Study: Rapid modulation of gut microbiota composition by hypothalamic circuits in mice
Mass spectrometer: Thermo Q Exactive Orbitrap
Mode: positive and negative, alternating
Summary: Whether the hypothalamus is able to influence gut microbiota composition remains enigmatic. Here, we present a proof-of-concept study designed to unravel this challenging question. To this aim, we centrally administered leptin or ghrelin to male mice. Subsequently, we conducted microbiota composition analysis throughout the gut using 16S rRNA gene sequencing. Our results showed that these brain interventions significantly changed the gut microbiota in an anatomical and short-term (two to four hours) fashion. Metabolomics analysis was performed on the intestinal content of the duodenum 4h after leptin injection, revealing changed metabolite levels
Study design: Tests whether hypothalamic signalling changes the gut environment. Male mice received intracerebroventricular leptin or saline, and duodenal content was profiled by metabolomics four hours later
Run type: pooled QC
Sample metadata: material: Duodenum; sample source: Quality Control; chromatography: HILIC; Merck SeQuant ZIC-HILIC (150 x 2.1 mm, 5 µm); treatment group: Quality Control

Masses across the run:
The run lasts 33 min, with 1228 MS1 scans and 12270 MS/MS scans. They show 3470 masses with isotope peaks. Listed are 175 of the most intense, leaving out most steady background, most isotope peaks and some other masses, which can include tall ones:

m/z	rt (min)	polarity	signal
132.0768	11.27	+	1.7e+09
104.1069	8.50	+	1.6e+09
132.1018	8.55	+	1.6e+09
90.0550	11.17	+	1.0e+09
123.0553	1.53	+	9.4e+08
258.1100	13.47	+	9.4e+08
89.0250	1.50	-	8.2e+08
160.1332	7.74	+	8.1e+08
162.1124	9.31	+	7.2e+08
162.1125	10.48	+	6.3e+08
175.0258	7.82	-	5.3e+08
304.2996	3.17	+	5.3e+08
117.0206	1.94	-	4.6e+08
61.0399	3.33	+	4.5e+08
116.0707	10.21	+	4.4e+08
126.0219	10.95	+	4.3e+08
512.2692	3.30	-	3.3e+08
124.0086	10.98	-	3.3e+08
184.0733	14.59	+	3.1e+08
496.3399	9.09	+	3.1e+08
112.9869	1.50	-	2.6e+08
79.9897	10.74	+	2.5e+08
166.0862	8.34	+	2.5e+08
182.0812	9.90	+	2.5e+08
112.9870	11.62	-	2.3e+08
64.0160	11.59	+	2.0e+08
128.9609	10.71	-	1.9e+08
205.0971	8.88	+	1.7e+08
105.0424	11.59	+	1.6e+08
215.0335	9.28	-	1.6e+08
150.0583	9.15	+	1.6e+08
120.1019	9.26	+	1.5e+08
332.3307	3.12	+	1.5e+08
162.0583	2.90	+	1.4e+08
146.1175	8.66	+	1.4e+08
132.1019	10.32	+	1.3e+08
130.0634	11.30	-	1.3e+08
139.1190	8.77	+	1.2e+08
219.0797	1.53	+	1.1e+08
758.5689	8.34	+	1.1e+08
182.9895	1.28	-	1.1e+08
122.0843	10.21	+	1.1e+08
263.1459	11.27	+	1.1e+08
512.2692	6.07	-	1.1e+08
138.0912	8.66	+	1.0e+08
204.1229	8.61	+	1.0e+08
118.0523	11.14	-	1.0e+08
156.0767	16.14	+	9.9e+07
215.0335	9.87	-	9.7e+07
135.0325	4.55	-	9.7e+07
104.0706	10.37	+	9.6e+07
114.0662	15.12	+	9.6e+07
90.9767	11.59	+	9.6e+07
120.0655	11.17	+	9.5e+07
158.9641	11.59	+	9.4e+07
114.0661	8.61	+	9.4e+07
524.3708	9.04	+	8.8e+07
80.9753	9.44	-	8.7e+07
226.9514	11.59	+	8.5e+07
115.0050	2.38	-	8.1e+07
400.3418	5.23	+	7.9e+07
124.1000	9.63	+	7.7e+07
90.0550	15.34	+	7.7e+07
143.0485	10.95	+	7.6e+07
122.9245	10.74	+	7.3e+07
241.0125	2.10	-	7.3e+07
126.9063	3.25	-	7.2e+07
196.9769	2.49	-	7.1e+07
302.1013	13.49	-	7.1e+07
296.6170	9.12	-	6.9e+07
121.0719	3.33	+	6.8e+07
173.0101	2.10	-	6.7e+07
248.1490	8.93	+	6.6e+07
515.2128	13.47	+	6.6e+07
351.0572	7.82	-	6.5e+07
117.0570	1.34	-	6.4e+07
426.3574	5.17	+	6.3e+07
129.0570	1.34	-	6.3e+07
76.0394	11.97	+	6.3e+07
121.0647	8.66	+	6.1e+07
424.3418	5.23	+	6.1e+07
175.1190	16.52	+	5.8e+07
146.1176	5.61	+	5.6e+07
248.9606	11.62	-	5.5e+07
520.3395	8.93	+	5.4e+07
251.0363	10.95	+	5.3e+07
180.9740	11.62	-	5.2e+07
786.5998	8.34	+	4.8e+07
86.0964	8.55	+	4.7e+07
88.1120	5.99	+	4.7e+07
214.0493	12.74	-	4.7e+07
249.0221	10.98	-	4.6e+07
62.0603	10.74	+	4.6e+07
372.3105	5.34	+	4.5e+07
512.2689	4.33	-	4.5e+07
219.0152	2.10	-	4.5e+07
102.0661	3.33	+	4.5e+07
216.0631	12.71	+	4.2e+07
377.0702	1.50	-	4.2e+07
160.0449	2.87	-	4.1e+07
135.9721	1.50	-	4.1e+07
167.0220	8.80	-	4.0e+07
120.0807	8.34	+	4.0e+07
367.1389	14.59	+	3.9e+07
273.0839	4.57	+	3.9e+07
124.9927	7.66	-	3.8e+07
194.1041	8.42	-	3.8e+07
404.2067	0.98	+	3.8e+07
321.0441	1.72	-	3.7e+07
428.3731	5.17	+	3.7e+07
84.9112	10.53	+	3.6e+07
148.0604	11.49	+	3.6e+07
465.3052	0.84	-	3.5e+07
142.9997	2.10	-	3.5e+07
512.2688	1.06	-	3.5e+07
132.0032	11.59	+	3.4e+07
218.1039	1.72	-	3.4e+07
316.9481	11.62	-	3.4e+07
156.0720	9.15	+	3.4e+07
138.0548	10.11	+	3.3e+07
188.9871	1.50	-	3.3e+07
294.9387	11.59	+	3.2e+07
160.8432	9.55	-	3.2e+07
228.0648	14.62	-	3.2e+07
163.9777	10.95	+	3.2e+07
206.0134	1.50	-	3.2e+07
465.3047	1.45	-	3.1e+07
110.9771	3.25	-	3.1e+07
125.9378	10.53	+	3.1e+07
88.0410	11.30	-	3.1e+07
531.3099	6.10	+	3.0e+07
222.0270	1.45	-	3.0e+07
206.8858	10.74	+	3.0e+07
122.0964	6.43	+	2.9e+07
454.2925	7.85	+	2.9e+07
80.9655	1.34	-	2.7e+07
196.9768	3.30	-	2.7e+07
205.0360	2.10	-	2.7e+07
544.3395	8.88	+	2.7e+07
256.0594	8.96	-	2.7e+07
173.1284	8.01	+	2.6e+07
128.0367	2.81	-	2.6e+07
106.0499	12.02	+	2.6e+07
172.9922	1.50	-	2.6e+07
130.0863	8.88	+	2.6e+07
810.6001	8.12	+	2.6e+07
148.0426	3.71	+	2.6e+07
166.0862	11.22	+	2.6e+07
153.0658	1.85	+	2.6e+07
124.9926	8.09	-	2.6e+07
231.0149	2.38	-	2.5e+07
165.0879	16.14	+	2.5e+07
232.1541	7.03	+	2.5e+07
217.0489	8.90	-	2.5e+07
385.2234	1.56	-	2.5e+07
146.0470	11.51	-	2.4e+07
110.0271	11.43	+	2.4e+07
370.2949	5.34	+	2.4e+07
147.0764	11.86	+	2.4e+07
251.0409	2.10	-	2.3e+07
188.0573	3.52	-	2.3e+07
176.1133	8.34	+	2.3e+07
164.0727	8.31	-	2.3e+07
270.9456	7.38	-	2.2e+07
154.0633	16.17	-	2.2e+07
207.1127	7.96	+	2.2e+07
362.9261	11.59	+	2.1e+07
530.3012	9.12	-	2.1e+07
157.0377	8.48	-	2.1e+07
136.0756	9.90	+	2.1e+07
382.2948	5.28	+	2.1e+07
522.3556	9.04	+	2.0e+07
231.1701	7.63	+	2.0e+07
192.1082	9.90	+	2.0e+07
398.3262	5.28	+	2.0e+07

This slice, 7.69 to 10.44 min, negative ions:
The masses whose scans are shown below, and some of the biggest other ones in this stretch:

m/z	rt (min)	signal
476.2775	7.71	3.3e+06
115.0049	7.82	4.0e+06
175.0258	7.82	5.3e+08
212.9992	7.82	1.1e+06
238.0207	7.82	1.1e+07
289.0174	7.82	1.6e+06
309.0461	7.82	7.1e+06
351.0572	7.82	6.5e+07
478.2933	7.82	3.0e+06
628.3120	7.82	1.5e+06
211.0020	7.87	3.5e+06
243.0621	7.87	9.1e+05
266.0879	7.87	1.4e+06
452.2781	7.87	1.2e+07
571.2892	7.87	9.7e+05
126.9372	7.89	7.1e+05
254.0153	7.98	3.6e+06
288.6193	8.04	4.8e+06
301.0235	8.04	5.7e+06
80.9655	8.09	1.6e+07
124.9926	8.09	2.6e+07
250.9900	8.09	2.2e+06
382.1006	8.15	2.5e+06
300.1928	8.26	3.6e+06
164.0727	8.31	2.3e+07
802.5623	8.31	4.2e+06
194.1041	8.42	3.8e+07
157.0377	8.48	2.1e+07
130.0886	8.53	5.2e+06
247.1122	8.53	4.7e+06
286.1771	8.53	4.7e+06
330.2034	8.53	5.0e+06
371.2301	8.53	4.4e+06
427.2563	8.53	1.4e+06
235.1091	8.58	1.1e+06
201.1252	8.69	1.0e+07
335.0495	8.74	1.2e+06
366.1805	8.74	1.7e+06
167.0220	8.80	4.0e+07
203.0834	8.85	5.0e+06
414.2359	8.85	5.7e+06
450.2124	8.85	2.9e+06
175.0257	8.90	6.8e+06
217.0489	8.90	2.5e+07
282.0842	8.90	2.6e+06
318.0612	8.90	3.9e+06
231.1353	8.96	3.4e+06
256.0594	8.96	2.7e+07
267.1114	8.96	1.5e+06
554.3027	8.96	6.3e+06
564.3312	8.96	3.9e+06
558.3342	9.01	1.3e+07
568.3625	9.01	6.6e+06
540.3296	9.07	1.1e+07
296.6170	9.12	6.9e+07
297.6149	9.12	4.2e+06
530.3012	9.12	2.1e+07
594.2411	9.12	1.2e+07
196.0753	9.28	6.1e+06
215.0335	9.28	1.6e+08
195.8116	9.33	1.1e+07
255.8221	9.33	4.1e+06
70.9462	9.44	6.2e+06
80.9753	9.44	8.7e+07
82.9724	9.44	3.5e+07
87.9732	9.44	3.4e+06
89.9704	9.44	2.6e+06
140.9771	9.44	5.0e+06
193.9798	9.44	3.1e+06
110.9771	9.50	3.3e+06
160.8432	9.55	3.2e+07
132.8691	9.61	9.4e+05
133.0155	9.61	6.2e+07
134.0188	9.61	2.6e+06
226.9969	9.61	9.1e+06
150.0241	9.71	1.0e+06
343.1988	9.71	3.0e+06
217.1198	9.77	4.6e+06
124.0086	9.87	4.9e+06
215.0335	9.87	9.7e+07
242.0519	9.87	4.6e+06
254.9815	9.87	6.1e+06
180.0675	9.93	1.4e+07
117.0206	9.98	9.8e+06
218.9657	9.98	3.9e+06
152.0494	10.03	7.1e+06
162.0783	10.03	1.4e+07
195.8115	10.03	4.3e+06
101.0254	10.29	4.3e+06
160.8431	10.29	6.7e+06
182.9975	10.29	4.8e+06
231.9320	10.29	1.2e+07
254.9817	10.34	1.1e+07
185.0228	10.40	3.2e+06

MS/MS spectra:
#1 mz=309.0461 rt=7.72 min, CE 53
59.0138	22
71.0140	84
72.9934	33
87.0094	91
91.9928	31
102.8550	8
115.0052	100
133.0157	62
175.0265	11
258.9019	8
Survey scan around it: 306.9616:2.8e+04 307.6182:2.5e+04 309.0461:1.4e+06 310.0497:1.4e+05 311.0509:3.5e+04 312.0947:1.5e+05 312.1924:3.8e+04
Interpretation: Likely formula C10H14O11 ([M-H]-, ion C10H13O11-). A better scan would help confirm this. Estimated probability 0.77.

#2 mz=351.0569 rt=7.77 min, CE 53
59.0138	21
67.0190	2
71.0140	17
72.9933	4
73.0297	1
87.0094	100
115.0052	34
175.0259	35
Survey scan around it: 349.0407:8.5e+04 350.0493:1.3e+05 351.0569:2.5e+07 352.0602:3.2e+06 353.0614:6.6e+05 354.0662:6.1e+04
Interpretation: Composition C12H15O12-; not identified further. Estimated probability 1.00.

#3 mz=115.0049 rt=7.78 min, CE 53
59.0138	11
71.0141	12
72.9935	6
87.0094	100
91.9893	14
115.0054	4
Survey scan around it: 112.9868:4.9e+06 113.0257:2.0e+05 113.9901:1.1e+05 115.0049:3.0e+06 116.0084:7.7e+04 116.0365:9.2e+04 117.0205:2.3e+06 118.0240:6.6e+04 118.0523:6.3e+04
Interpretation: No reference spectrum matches. No confident formula. Precursor loses CO to 87.0094, CO2 to 71.0141. Fragments with one fitting formula: 72.9935 C2HO3-, 71.0141 C3H3O2-, 59.0138 C2H3O2-.

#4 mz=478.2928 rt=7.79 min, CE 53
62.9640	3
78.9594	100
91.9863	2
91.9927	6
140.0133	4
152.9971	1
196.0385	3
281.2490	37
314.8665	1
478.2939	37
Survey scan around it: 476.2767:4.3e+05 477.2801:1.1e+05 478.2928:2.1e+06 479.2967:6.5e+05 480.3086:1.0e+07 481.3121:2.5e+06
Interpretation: Level 3: LPE 18:1 | C23H46NO7P | [M-H]-.

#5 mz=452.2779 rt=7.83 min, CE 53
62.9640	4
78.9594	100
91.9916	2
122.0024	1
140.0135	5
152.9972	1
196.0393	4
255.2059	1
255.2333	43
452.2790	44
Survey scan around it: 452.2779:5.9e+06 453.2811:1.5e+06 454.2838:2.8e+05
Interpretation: [M-H]- of LPE 16:0, C21H44NO7P (rule-based lipid annotation). Branching and the place of the chain on the backbone are not determined.

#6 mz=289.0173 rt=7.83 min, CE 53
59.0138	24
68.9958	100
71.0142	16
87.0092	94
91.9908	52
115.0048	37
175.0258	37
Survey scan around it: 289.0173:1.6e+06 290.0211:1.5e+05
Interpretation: Likely Ascorbic acid, O=C1OC(C(O)CO)C(O)=C1O or a close isomer (C6H8O6, [M+CF3COO]-). This ion alone may not settle the call. Estimated probability 0.73.

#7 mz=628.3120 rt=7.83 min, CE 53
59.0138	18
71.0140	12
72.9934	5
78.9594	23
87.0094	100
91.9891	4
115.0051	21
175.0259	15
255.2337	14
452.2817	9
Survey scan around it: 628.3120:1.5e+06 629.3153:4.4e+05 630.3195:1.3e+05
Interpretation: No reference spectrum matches. No confident formula. Fragments with one fitting formula: 71.0140 C3H3O2-, 59.0138 C2H3O2-.

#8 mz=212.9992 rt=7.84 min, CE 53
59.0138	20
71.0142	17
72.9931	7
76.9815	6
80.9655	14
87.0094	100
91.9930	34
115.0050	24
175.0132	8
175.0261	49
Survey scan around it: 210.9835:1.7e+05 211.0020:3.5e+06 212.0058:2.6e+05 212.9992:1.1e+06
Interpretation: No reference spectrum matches. No confident formula. Fragments with one fitting formula: 72.9931 C2HO3-, 71.0142 C3H3O2-, 59.0138 C2H3O2-.

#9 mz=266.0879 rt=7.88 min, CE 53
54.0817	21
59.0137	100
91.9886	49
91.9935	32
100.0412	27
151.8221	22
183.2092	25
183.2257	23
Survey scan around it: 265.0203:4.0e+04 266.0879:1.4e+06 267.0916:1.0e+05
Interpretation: Composition C9H16NO8-; not identified further. Much of the strong signal is not assigned to this ion.

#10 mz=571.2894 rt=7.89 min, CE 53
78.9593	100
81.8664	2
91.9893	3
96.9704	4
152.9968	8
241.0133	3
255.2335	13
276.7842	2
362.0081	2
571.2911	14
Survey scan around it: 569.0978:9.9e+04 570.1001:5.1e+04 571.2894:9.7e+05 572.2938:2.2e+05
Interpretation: Probably LPI 16:0, C25H49O12P, as [M-H]-. Estimated probability 0.79.

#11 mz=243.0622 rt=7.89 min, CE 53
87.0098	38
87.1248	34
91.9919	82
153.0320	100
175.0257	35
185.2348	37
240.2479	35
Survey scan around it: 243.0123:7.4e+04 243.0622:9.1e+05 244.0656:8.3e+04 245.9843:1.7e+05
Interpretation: Composition C9H11N2O6-; not identified further. A better scan would help confirm this. Much of the strong signal is not assigned to this ion.

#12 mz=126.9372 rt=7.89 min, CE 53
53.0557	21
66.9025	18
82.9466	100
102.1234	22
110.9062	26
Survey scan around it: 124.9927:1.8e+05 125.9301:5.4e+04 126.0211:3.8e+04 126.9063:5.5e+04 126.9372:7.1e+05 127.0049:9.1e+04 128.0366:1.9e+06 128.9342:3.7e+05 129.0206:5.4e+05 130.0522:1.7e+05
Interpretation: Likely inorganic or metal-containing ion. Estimated probability 0.65.

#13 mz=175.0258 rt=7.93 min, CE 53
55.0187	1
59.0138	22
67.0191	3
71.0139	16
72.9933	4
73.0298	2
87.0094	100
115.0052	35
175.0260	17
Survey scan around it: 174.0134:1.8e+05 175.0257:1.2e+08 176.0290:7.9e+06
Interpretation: Composition C6H7O6-; not identified further. Estimated probability 0.90.

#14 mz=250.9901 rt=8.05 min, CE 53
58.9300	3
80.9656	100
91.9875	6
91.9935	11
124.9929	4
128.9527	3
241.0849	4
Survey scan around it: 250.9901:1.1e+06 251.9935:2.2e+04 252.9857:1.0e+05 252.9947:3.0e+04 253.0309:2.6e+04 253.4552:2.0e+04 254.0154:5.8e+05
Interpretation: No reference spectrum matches. Ranked ion formulas (unconfirmed): C7H8ClN2O4S-, score 0.13.

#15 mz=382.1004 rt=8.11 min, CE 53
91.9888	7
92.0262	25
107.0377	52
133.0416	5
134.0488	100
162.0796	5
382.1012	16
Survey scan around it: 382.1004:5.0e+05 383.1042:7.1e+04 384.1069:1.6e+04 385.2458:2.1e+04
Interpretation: Composition C14H16N5O8-; not identified further. Estimated probability 1.00. Likely class: Purine nucleosides.
Chance of each structure for C14H17N5O8 [M-H]-: 37% S-N6-succinyladenosine, O=C(O)CC(Nc1ncnc2c1ncn2C1OC(CO)C(O)C1O)C(=O)O; 63% something else

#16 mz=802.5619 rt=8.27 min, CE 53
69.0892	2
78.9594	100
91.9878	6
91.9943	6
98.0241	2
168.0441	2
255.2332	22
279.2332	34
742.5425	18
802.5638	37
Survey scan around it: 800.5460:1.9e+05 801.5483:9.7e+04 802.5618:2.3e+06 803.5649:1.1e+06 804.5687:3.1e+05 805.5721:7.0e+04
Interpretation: phosphatidylcholine; PC 16:0_18:2; C42H80NO8P; [M+HCOO]-. Double-bond positions are not determined.

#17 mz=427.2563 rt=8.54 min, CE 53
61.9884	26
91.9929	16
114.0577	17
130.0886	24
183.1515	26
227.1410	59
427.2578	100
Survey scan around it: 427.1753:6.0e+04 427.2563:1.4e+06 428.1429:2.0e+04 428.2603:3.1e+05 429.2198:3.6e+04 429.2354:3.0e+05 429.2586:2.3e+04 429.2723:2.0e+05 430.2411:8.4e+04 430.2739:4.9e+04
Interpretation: Composition C20H35N4O6-; not identified further. Estimated probability 0.99.

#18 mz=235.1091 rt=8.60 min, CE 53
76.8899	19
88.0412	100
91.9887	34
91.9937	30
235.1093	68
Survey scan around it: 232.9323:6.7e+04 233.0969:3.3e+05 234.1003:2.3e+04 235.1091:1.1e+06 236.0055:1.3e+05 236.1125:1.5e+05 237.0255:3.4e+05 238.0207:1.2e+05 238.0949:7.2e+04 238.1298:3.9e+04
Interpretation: Best ion formula, uncertain: C12H15N2O3-. A better scan would help confirm this. Estimated probability 0.69.
Chance of each structure for C12H16N2O3 [M-H]-: 7% 2-[(3,5-dimethylphenyl)carbamoylamino]propanoic acid, Cc1cc(C)cc(NC(=O)NC(C)C(=O)O)c1; 4% 2-[(3,4-dimethylphenyl)carbamoylamino]propanoic acid, Cc1ccc(NC(=O)NC(C)C(=O)O)cc1C; 4% 2-[(2,4-dimethylphenyl)carbamoylamino]propanoic acid, Cc1ccc(NC(=O)NC(C)C(=O)O)c(C)c1; 4% 2-[(2,6-dimethylphenyl)carbamoylamino]propanoic acid, Cc1cccc(C)c1NC(=O)NC(C)C(=O)O; 81% something else

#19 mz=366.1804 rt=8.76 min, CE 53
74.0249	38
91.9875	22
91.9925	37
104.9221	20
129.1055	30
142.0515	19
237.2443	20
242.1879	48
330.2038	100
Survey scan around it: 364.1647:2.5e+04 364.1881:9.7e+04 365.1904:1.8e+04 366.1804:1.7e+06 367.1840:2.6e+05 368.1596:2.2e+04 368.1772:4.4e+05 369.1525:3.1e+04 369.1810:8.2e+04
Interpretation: Likely formula C15H29N3O5 ([M+Cl]-, ion C15H29ClN3O5-). Estimated probability 0.93.
Chance of each structure for C15H29N3O5 [M+Cl]-: 11% Val-Leu-Thr, CC(C)CC(NC(=O)C(N)C(C)C)C(=O)NC(C(=O)O)C(C)O; 9% Val-Ile-Thr, CCC(C)C(NC(=O)C(N)C(C)C)C(=O)NC(C(=O)O)C(C)O; 80% something else

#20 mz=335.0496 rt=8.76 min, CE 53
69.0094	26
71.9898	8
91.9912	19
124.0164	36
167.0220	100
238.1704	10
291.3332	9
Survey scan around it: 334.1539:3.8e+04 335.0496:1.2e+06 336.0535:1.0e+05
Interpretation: Composition C10H7N8O6-; not identified further. Estimated probability 0.95.

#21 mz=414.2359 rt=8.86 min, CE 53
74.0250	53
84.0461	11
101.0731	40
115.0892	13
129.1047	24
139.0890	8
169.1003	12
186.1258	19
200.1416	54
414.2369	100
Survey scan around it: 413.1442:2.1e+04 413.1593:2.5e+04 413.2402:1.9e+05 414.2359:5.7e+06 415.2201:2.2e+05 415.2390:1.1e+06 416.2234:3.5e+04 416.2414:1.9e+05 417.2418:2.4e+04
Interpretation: Likely formula C18H33N5O6 ([M-H]-, ion C18H32N5O6-). Estimated probability 0.95. Likely class: Polypeptides.
Chance of each structure for C18H33N5O6 [M-H]-: 15% CCC(C)C(N)C(=O)NCC(=O)NC(C(=O)NC(C)C(=O)NCC(=O)O)C(C)C; 7% CC(NC(=O)C(N)C(C)C)C(=O)NC(C(=O)NC(C)C(=O)NCC(=O)O)C(C)C; 3% CC(C)CC(N)C(=O)NCC(=O)NC(C(=O)NC(C)C(=O)NCC(=O)O)C(C)C (in silico); 75% something else

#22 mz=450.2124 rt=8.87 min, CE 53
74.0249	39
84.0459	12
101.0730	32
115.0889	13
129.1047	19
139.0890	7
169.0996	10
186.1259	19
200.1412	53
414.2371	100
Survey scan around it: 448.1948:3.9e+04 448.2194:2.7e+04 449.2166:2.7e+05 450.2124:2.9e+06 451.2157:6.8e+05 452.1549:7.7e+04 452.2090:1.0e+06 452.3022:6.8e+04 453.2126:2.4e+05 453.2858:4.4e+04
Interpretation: Comes out with scan 21, and the two masses fit one molecule, C18H33N5O6, as [M-H]- there and [M+Cl]- here. That would make the ion C18H33ClN5O6-.
Chance of each structure for C18H33N5O6 [M+Cl]-: 10% CCC(C)C(N)C(=O)NCC(=O)NC(C(=O)NC(C)C(=O)NCC(=O)O)C(C)C; 8% CC(C)CC(N)C(=O)NCC(=O)NC(C(=O)NC(C)C(=O)NCC(=O)O)C(C)C (in silico); 82% something else

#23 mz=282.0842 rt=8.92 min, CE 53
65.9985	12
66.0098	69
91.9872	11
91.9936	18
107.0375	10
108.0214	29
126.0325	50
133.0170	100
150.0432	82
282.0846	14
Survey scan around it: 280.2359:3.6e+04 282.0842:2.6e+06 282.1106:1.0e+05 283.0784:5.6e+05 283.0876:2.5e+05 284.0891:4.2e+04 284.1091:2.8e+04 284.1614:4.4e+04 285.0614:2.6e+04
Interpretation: [M-H]-, C10H13N5O5, Nc1nc(=O)c2ncn(C3OC(CO)C(O)C3O)c2[nH]1, Guanosine [level 2]. Belongs to Nucleosides, nucleotides, and analogues > Purine nucleosides.

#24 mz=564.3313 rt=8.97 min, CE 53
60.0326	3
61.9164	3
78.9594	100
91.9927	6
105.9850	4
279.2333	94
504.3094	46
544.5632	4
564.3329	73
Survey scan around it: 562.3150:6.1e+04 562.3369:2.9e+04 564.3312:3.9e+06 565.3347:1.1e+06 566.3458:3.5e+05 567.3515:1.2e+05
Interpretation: Level 3: LPC 18:2 | C26H50NO7P | [M+HCOO]-.

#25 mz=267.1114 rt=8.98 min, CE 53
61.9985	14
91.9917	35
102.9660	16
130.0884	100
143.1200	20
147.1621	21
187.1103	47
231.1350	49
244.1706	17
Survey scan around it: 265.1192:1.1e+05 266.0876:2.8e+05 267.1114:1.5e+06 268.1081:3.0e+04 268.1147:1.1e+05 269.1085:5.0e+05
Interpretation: Likely formula C10H20N2O4 ([M+Cl]-, ion C10H20ClN2O4-). Estimated probability 0.92. Likely class: Carboxylic acids and derivatives. This ion alone may not settle the call.

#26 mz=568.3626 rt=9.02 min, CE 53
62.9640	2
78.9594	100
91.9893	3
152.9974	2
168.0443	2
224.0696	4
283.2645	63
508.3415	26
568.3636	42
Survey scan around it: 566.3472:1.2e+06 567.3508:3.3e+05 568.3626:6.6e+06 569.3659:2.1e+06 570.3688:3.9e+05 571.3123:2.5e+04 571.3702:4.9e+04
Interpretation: Level 3: LPC 18:0 | C26H54NO7P | [M+HCOO]-.

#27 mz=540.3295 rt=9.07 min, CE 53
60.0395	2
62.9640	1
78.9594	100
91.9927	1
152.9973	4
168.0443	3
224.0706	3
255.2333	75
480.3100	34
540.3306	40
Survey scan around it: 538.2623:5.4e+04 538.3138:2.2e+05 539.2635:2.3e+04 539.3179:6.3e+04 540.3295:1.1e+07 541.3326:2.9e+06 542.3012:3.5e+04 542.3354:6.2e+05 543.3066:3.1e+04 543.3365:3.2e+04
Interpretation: lysophosphatidylcholine; LPC 16:0; C24H50NO7P; [M+HCOO]-. The spectrum gives chain length, not branching or attachment site.

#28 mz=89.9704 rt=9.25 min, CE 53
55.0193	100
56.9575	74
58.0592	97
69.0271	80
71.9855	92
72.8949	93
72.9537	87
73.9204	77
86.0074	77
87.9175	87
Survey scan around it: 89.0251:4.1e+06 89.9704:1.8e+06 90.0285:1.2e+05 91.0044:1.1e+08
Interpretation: Likely inorganic or metal-containing ion. Estimated probability 0.65.

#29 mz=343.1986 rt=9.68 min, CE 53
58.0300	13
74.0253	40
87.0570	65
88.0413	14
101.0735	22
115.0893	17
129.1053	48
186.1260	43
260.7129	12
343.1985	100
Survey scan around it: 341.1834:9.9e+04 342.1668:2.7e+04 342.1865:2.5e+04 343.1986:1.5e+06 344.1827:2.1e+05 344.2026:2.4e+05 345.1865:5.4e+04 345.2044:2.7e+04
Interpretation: Likely formula C15H28N4O5 ([M-H]-, ion C15H27N4O5-). Estimated probability 0.85.
Chance of each structure for C15H28N4O5 [M-H]-: 17% CC(C)CC(N)C(=O)NC(C)C(=O)NC(C)C(=O)NC(C)C(=O)O; 83% something else

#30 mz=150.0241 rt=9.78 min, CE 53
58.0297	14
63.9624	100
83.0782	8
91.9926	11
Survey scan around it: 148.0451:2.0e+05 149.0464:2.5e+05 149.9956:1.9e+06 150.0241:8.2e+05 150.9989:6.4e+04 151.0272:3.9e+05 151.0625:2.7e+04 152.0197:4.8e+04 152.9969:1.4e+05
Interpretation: Likely inorganic or metal-containing ion. Estimated probability 0.80. The spectrum may be mixed.

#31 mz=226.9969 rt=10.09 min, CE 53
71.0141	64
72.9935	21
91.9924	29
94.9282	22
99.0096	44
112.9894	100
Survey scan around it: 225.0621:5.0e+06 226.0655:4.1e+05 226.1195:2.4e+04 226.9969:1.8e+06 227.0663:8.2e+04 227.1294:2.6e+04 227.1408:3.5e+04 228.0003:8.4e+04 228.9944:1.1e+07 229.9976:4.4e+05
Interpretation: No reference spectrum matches. No confident formula. Fragments with one fitting formula: 72.9935 C2HO3-, 71.0141 C3H3O2-.

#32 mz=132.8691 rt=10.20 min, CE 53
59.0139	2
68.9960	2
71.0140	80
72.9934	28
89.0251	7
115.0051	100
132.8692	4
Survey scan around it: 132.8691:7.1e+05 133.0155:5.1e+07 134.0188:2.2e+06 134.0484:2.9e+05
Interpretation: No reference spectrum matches. No confident formula. The spectrum may be mixed.

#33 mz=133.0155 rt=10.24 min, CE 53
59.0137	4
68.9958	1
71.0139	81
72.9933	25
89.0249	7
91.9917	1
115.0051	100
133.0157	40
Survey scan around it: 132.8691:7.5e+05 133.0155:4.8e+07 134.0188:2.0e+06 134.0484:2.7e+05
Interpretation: Best ion formula, uncertain: C5HN4O-. A better scan would help confirm this.

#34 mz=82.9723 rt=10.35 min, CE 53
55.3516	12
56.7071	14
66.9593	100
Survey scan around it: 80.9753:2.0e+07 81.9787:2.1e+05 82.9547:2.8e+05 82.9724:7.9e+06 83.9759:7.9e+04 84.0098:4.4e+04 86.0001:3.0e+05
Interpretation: Likely inorganic or metal-containing ion. A better scan would help confirm this. Estimated probability 0.78.

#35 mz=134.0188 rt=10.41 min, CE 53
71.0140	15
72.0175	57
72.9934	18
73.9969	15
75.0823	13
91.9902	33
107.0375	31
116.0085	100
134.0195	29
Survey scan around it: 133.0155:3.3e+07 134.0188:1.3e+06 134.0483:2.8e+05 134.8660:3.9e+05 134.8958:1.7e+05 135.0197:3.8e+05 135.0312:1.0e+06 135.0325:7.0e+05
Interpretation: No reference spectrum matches. No confident formula. Precursor loses H2O to 116.0085, C2H4O2 to 73.9969.

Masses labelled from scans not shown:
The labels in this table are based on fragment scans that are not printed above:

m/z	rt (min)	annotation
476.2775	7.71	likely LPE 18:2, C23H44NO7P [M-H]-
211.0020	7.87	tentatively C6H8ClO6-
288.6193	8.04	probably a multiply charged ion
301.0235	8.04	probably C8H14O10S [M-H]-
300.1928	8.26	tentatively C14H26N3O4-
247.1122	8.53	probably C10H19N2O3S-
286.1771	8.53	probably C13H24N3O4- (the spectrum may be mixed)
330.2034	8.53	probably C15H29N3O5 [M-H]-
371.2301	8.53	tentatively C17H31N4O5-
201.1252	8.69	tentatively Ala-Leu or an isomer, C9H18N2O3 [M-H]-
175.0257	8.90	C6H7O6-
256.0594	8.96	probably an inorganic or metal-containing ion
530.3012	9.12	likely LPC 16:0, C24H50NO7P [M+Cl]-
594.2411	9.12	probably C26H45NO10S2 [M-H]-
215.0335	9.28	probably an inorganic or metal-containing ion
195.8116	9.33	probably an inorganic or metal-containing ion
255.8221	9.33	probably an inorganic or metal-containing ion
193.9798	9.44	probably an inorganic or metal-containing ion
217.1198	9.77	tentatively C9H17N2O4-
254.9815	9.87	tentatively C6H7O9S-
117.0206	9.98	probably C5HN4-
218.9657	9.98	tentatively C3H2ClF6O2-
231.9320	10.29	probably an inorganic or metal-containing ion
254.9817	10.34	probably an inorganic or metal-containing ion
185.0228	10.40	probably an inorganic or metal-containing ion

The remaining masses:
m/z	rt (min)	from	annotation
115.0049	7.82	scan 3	no label
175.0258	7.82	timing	probably [M-H]- of the molecule that gives 211.0020 (tentatively C6H8O6)
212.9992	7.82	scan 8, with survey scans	probably an isotope peak of 211.0020
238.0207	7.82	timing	probably [M+NO3]- of the molecule that gives 289.0174 (likely Ascorbic acid or an isomer)
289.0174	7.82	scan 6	likely Ascorbic acid or an isomer, C6H8O6 [M+CF3COO]-
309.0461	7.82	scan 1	probably C10H14O11 [M-H]-
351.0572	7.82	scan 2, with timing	probably [2M-H]- of the molecule that gives 289.0174 (likely Ascorbic acid or an isomer)
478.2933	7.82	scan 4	LPE 18:1, C23H46NO7P [M-H]-
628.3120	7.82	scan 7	no label
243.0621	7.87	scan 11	probably C9H11N2O6- (the spectrum may be mixed)
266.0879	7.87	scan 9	probably C9H16NO8- (the spectrum may be mixed)
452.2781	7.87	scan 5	LPE 16:0, C21H44NO7P [M-H]-
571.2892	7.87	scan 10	likely LPI 16:0, C25H49O12P [M-H]-
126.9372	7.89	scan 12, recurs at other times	probably an inorganic or metal-containing ion (perhaps background, or a peak's tail)
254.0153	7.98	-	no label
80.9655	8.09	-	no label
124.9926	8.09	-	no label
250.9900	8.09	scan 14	no label
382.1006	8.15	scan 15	C14H16N5O8-
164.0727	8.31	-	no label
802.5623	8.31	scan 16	PC 16:0_18:2, C42H80NO8P [M+HCOO]-
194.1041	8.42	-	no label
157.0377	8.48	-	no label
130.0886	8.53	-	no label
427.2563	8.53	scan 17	C20H35N4O6-
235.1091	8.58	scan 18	tentatively C12H15N2O3-
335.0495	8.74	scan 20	C10H7N8O6-
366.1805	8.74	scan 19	probably C15H29N3O5 [M+Cl]-
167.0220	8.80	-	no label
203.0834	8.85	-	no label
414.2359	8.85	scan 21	probably C18H33N5O6 [M-H]-
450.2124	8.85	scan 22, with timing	probably [M+Cl]- of the molecule that gives 414.2359 (C18H33N5O6)
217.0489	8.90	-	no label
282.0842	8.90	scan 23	putatively Guanosine, C10H13N5O5 [M-H]-
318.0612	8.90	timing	probably [M+Cl]- of the molecule that gives 282.0842 (putatively Guanosine)
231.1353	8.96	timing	probably [M-H]- of the molecule that gives 267.1114 (C10H20N2O4)
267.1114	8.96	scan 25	probably C10H20N2O4 [M+Cl]-
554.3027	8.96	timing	probably [M+Cl]- of the molecule that gives 564.3312 (LPC 18:2)
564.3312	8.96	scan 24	LPC 18:2, C26H50NO7P [M+HCOO]-
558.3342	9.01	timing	probably [M+Cl]- of the molecule that gives 568.3625 (LPC 18:0)
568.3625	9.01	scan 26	LPC 18:0, C26H54NO7P [M+HCOO]-
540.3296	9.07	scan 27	LPC 16:0, C24H50NO7P [M+HCOO]-
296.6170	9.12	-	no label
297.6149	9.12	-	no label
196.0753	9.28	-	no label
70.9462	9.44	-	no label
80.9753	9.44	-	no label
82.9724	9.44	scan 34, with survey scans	probably an isotope peak of 80.9753
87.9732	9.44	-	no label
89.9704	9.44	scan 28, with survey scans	probably an isotope peak of 87.9732
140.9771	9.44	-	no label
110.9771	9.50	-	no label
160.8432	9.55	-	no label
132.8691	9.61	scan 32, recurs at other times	no label (perhaps background, or a peak's tail)
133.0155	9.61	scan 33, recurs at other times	tentatively C5HN4O- (perhaps background, or a peak's tail)
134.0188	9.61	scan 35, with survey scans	probably an isotope peak of 133.0155
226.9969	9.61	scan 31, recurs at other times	no label (perhaps background, or a peak's tail)
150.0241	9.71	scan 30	probably an inorganic or metal-containing ion
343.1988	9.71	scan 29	probably C15H28N4O5 [M-H]-
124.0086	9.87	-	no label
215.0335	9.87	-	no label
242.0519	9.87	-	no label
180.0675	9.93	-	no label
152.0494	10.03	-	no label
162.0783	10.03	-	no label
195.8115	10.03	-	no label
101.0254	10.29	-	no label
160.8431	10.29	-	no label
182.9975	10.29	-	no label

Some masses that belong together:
- At 7.82 min, 3 masses probably come from one molecule, likely Ascorbic acid or an isomer (C6H8O6): 289.0174 [M+CF3COO]-, 238.0207 [M+NO3]- and 351.0572 [2M-H]-.
- At 7.87 min, 2 masses probably come from one molecule, C6H8O6: 211.0020 [M+Cl]- and 175.0258 [M-H]-.
- At 8.85 min, 2 masses probably come from one molecule, C18H33N5O6: 414.2359 [M-H]- and 450.2124 [M+Cl]-.
- At 8.90 min, 2 masses probably come from one molecule, putatively Guanosine (C10H13N5O5): 282.0842 [M-H]- and 318.0612 [M+Cl]-.
- At 8.96 min, 2 masses probably come from one molecule, LPC 18:2 (C26H50NO7P): 564.3312 [M+HCOO]- and 554.3027 [M+Cl]-.
- At 8.96 min, 2 masses probably come from one molecule, C10H20N2O4: 267.1114 [M+Cl]- and 231.1353 [M-H]-.
- At 9.01 min, 2 masses probably come from one molecule, LPC 18:0 (C26H54NO7P): 568.3625 [M+HCOO]- and 558.3342 [M+Cl]-.